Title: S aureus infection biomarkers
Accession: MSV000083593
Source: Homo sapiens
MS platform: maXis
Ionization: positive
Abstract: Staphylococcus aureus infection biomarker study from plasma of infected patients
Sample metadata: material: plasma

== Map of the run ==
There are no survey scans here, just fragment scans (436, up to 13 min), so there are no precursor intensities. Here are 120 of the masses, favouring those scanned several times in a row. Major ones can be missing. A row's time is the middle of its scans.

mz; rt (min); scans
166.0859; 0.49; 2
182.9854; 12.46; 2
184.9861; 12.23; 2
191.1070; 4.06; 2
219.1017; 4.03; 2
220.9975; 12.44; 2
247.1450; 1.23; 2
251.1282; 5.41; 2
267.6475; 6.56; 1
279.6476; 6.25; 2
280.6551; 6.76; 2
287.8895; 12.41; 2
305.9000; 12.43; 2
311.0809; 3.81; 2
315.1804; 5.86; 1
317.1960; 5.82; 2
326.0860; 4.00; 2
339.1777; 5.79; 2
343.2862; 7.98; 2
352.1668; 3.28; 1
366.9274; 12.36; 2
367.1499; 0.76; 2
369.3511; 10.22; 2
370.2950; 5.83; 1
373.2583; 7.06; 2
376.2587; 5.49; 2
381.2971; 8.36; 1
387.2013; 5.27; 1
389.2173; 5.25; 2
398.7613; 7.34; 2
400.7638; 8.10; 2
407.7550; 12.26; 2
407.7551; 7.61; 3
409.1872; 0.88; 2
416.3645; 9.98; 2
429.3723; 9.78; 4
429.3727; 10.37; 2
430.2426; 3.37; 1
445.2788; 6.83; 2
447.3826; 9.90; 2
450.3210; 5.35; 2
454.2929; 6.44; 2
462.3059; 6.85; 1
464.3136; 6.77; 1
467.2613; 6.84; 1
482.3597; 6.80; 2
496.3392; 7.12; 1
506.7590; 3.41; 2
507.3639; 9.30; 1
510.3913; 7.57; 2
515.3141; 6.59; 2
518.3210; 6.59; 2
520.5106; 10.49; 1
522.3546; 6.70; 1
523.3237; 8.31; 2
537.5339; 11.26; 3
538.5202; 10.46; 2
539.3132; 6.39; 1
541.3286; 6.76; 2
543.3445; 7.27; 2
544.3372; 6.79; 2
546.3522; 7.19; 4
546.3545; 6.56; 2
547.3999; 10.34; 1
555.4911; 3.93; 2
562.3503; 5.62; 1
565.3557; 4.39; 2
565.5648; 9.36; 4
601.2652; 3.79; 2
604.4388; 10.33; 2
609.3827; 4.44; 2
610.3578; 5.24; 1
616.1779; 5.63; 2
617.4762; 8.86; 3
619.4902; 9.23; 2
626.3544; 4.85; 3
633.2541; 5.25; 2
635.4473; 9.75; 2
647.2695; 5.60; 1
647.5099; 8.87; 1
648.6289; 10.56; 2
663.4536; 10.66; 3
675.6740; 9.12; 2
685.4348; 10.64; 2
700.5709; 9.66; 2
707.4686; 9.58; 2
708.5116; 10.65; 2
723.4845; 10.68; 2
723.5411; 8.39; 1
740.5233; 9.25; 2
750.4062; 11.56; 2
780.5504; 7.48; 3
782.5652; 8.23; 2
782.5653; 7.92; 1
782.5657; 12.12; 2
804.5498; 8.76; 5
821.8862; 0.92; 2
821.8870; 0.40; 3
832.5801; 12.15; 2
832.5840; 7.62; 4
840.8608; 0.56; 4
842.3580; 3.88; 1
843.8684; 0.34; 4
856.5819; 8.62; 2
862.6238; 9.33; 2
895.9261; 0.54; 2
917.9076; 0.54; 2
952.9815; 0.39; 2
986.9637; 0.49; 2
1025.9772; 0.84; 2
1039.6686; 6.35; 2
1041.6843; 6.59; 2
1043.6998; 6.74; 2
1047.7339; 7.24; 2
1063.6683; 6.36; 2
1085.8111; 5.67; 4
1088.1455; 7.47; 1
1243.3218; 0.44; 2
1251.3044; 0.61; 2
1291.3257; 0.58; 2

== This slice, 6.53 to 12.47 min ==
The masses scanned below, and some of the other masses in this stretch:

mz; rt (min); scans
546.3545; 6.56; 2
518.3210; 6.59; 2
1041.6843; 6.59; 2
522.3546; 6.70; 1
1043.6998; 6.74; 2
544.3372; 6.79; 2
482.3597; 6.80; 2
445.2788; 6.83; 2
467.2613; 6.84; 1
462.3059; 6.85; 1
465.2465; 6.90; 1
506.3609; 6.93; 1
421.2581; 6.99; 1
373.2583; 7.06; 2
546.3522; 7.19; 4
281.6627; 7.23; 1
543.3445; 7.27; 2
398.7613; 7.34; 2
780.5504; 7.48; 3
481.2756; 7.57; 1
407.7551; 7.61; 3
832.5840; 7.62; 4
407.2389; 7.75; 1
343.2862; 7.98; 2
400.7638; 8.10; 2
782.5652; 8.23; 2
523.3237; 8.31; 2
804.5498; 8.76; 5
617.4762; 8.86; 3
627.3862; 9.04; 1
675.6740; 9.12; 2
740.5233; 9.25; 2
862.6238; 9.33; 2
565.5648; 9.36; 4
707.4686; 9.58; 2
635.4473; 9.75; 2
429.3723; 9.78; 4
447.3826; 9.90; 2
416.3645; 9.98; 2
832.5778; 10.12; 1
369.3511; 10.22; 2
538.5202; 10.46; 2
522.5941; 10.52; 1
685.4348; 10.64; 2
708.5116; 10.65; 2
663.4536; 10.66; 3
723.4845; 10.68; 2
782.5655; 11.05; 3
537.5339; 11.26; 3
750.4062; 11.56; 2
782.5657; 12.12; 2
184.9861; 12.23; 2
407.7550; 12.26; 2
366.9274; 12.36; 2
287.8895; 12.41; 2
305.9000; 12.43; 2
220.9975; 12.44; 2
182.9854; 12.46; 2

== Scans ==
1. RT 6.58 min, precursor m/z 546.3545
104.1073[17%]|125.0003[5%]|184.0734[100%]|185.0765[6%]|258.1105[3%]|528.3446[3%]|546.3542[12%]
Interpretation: LPC 20:3, C28H52NO7P, [M+H]+; lysophosphatidylcholine by its class-specific fragments.
Peaks:
  m/z 104.1073 C5H14NO+
  m/z 125.0003 C2H6O4P+
  m/z 184.0734 C5H15NO4P+
  m/z 546.3542 C28H53NO7P+ precursor

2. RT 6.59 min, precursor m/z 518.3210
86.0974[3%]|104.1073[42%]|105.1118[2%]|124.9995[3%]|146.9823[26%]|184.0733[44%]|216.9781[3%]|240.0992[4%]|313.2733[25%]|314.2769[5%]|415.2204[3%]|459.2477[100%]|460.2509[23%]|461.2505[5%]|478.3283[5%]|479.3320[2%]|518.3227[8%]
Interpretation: C24H50NO7P, [M+Na]+: LPC 16:0 or an isomer (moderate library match).
Peaks:
  m/z 86.0974 C5H12N+
  m/z 104.1073 C5H14NO+
  m/z 146.9823 C2H5NaO4P+
  m/z 313.2733 C19H37O3+
  m/z 415.2204 C19H37NaO6P+
  m/z 459.2477 C21H41NaO7P+ (loss of C3H9N)
  m/z 518.3227 C24H50NNaO7P+ precursor

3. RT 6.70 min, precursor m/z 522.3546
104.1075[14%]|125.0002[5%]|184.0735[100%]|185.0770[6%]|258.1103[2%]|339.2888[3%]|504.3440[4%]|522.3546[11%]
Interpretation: Level 3: LPC 18:1 | C26H52NO7P | [M+H]+.
Peaks:
  m/z 104.1075 C5H14NO+
  m/z 125.0002 C2H6O4P+
  m/z 184.0735 C5H15NO4P+
  m/z 522.3546 C26H53NO7P+ precursor

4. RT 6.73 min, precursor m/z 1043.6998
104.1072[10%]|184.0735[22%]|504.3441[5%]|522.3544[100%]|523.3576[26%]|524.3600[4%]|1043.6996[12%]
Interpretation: Appears at about the same time as scan 3, and together they fit one molecule, C26H52NO7P, as [M+H]+ there and [2M+H]+ here. So this ion is probably C52H105N2O14P2+.

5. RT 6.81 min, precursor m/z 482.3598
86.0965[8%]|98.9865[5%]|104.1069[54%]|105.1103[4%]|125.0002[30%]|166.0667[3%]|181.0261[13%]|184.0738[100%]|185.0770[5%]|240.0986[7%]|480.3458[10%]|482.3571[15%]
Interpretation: Tentative: LPC O-16:0 (C24H52NO6P, [M+H]+).
Peaks:
  m/z 86.0965 C5H12N+
  m/z 104.1069 C5H14NO+
  m/z 125.0002 C2H6O4P+
  m/z 184.0738 C5H15NO4P+
  m/z 482.3571 C24H53NO6P+ precursor

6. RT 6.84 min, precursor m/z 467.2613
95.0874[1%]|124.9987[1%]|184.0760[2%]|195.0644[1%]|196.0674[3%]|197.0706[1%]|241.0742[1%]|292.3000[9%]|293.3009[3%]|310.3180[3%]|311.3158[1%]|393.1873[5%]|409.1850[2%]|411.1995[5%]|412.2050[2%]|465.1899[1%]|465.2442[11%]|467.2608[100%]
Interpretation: Best ion formula, uncertain: C23H40NaO8+.

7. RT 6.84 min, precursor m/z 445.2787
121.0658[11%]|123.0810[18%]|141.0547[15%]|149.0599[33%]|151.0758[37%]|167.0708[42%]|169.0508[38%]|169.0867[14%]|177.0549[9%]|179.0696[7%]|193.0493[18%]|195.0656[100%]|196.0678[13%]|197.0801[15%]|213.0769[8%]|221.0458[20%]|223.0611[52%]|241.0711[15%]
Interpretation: Fragments with one fitting formula: 121.0658 C8H9O+. Formula: undetermined. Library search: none.

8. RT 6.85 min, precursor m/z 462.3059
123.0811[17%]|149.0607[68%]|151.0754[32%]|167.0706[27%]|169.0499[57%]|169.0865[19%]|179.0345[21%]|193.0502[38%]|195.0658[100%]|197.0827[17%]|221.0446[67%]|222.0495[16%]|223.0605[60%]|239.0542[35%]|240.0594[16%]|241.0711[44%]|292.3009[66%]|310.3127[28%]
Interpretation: Best ion formula, uncertain: C23H44NO8+. (p = 0.65).
Peaks:
  m/z 123.0811 C8H11O+
  m/z 149.0607 C9H9O2+
  m/z 151.0754 C9H11O2+
  m/z 167.0706 C9H11O3+
  m/z 169.0499 C8H9O4+
  m/z 169.0865 C9H13O3+
  m/z 179.0345 C9H7O4+
  m/z 193.0502 C10H9O4+
  m/z 195.0658 C10H11O4+
  m/z 197.0827 C10H13O4+
  m/z 221.0446 C11H9O5+
  m/z 223.0605 C11H11O5+
  m/z 239.0542 C11H11O6+
  m/z 241.0711 C11H13O6+
  m/z 292.3009 C20H38N+
  m/z 310.3127 C20H40NO+

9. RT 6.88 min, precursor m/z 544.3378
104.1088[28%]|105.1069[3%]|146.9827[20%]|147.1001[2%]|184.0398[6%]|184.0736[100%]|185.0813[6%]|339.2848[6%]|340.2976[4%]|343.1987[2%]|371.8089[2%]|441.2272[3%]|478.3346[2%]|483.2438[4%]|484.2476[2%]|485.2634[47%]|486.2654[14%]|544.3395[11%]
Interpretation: Ion formula C26H52NNaO7P+; adduct and structure open. (p = 0.95).
Peaks:
  m/z 146.9827 C2H5NaO4P+
  m/z 185.0813 C9H13O4+
  m/z 485.2634 C23H43NaO7P+ (loss of C3H9N)
  m/z 544.3395 C26H52NNaO7P+ precursor

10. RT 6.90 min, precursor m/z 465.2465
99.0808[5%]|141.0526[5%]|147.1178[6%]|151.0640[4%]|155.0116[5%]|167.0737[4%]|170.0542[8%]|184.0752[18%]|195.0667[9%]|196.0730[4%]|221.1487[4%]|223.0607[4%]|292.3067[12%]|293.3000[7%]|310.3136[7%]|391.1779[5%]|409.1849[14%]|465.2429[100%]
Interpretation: Mass differences fit C4H8 to 409.1849. Fragments with one fitting formula: 147.1178 C11H15+. Formula: undetermined. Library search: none.

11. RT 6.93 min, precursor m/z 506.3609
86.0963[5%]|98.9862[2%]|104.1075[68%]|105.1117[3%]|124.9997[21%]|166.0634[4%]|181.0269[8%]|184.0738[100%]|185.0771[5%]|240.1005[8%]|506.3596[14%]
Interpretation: A weak lead: LPC O-18:2, C26H52NO6P, [M+H]+. (p = 0.51).
Peaks:
  m/z 86.0963 C5H12N+
  m/z 104.1075 C5H14NO+
  m/z 124.9997 C2H6O4P+
  m/z 166.0634 C5H13NO3P+
  m/z 181.0269 C5H10O5P+
  m/z 184.0738 C5H15NO4P+
  m/z 240.1005 C8H19NO5P+
  m/z 506.3596 C26H53NO6P+ precursor

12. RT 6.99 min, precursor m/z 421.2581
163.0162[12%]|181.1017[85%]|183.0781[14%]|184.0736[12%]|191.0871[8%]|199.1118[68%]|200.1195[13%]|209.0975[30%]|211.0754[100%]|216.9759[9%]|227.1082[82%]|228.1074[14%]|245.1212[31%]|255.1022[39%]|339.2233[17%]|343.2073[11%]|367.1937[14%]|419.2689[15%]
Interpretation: Formula: undetermined. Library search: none.

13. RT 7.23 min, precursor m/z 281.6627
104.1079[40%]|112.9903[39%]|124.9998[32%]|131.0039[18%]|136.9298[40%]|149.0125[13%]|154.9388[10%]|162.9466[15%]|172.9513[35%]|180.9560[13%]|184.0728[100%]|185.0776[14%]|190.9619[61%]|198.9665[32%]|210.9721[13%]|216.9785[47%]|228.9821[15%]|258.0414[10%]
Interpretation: Formula: undetermined. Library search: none.

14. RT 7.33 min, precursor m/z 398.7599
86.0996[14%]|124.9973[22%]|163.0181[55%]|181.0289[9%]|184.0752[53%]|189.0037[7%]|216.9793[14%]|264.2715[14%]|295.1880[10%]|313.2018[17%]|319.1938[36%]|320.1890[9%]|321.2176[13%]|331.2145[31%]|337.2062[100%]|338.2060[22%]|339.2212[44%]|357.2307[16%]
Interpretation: Formula: undetermined. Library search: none.

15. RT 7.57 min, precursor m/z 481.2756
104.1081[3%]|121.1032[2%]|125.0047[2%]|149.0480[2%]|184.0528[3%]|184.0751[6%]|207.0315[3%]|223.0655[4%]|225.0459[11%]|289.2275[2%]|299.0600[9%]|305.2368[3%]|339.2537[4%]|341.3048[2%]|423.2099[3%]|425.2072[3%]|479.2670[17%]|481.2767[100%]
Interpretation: Likely siloxane background ion. A better scan would help confirm this. (p = 0.93)

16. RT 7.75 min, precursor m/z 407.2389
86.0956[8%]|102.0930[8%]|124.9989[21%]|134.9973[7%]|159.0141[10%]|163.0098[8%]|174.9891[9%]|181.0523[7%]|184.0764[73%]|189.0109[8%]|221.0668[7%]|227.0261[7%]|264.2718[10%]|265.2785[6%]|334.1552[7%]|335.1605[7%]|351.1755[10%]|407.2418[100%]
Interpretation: Mass differences fit C4H8 to 351.1755. Fragments with one fitting formula: 86.0956 C5H12N+. Ranked ion formulas (unconfirmed): C18H35N2O8+, score 0.10. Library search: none.

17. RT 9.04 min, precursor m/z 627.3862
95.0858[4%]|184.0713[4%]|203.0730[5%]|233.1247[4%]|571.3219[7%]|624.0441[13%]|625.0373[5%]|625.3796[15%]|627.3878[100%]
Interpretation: Mass differences fit C4H8 to 571.3219. Fragments with one fitting formula: 95.0858 C7H11+. Formula: undetermined. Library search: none.

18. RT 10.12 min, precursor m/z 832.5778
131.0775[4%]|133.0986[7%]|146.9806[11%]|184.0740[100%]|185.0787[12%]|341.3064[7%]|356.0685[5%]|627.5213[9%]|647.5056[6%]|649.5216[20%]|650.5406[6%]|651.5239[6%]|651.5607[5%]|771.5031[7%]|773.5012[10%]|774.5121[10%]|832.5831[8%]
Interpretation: A weak lead: PC 40:7, C48H82NO8P, [M+H]+. A better scan would help confirm this. (p = 0.55).
Peaks:
  m/z 184.0740 C5H15NO4P+
  m/z 341.3064 C21H41O3+
  m/z 356.0685 C18H15NO5P+
  m/z 774.5121 C44H73NO8P+ (loss of C4H10)
  m/z 832.5831 C48H83NO8P+ precursor

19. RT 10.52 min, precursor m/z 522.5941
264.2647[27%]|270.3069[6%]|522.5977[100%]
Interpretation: Ion formula C36H76N+; adduct and structure open. A better scan would help confirm this.

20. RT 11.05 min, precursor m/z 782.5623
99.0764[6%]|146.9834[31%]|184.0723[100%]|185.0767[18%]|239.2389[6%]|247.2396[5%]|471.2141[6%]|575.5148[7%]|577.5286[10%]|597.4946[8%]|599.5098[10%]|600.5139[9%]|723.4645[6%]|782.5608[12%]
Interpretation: Best ion formula, uncertain: C42H82NNaO8P+. A better scan would help confirm this. (p = 0.58).
Peaks:
  m/z 146.9834 C4H4O4P+
  m/z 239.2389 C16H31O+
  m/z 471.2141 C21H37NaO8P+
  m/z 782.5608 C42H82NNaO8P+ precursor

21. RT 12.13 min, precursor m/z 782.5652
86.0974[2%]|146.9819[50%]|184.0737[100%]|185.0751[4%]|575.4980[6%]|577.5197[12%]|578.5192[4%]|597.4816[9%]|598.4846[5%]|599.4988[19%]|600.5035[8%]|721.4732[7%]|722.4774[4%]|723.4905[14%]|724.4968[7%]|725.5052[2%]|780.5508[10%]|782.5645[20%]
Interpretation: Best ion formula, uncertain: C42H82NNaO8P+. (p = 0.64).
Peaks:
  m/z 146.9819 C2H5NaO4P+
  m/z 723.4905 C39H73NaO8P+ (loss of C3H9N)
  m/z 782.5645 C42H82NNaO8P+ precursor

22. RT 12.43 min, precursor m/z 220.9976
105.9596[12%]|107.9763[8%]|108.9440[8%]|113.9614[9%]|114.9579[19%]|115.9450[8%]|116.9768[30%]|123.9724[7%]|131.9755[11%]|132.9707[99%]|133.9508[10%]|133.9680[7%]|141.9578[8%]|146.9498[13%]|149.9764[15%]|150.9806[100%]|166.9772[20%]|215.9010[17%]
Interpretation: Likely inorganic or metal-containing ion. (p = 0.80)

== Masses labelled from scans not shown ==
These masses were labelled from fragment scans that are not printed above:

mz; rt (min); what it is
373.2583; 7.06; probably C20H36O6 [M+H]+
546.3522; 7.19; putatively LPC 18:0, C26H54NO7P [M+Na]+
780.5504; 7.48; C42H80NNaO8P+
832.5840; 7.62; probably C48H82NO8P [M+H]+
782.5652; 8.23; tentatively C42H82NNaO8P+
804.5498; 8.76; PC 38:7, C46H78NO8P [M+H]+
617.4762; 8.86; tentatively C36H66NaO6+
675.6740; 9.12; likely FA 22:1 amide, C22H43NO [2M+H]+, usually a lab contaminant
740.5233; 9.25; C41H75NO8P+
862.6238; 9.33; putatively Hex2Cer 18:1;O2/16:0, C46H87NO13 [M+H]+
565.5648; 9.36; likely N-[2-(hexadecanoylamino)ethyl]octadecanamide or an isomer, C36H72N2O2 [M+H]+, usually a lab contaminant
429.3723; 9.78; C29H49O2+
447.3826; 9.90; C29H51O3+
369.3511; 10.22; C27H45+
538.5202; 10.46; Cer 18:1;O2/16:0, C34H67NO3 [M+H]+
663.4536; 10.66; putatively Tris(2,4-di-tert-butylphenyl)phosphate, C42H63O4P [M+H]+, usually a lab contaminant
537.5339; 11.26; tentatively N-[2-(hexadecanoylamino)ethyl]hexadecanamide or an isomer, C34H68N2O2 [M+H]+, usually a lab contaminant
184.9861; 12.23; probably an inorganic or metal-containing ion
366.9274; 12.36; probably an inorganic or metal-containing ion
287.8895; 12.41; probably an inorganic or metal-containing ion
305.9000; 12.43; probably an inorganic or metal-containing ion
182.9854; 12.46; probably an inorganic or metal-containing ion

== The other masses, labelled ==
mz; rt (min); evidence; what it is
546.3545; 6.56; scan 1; LPC 20:3, C28H52NO7P [M+H]+
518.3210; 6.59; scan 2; tentatively LPC 16:0 or an isomer, C24H50NO7P [M+Na]+
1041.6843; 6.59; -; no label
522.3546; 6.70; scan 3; LPC 18:1, C26H52NO7P [M+H]+
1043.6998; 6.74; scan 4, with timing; probably [2M+H]+ of the molecule that gives 522.3546 (LPC 18:1)
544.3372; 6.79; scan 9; C26H52NNaO7P+
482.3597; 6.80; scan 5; tentatively LPC O-16:0 or an isomer, C24H52NO6P [M+H]+
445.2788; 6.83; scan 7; no label
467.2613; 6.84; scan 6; tentatively C23H40NaO8+
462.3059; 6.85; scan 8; tentatively C23H44NO8+
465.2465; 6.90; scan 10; no label
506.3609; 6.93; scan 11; tentatively LPC O-18:2, C26H52NO6P [M+H]+
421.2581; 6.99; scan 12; no label
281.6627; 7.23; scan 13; no label
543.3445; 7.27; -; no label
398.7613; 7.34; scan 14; no label
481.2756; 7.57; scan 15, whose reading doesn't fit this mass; no label
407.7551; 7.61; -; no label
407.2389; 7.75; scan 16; no label
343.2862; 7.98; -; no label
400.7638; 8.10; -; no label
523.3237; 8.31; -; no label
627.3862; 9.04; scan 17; no label
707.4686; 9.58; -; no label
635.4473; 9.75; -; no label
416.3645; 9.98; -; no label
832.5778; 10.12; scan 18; tentatively PC 40:7, C48H82NO8P [M+H]+
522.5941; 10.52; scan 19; probably C36H76N+
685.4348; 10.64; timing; probably [M+Na]+ of the molecule that gives 663.4536 (putatively Tris(2,4-di-tert-butylphenyl)phosphate), usually a lab contaminant
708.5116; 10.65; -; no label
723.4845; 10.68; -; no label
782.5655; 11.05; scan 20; tentatively C42H82NNaO8P+
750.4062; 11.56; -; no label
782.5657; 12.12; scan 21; tentatively C42H82NNaO8P+
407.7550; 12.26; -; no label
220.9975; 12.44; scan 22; probably an inorganic or metal-containing ion

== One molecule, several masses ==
- At 6.70 min, 2 masses probably come from one molecule, LPC 18:1 (C26H52NO7P): 522.3546 [M+H]+ and 1043.6998 [2M+H]+.
- At 10.66 min, 2 masses probably come from one molecule, putatively Tris(2,4-di-tert-butylphenyl)phosphate (C42H63O4P), usually a lab contaminant: 663.4536 [M+H]+ and 685.4348 [M+Na]+.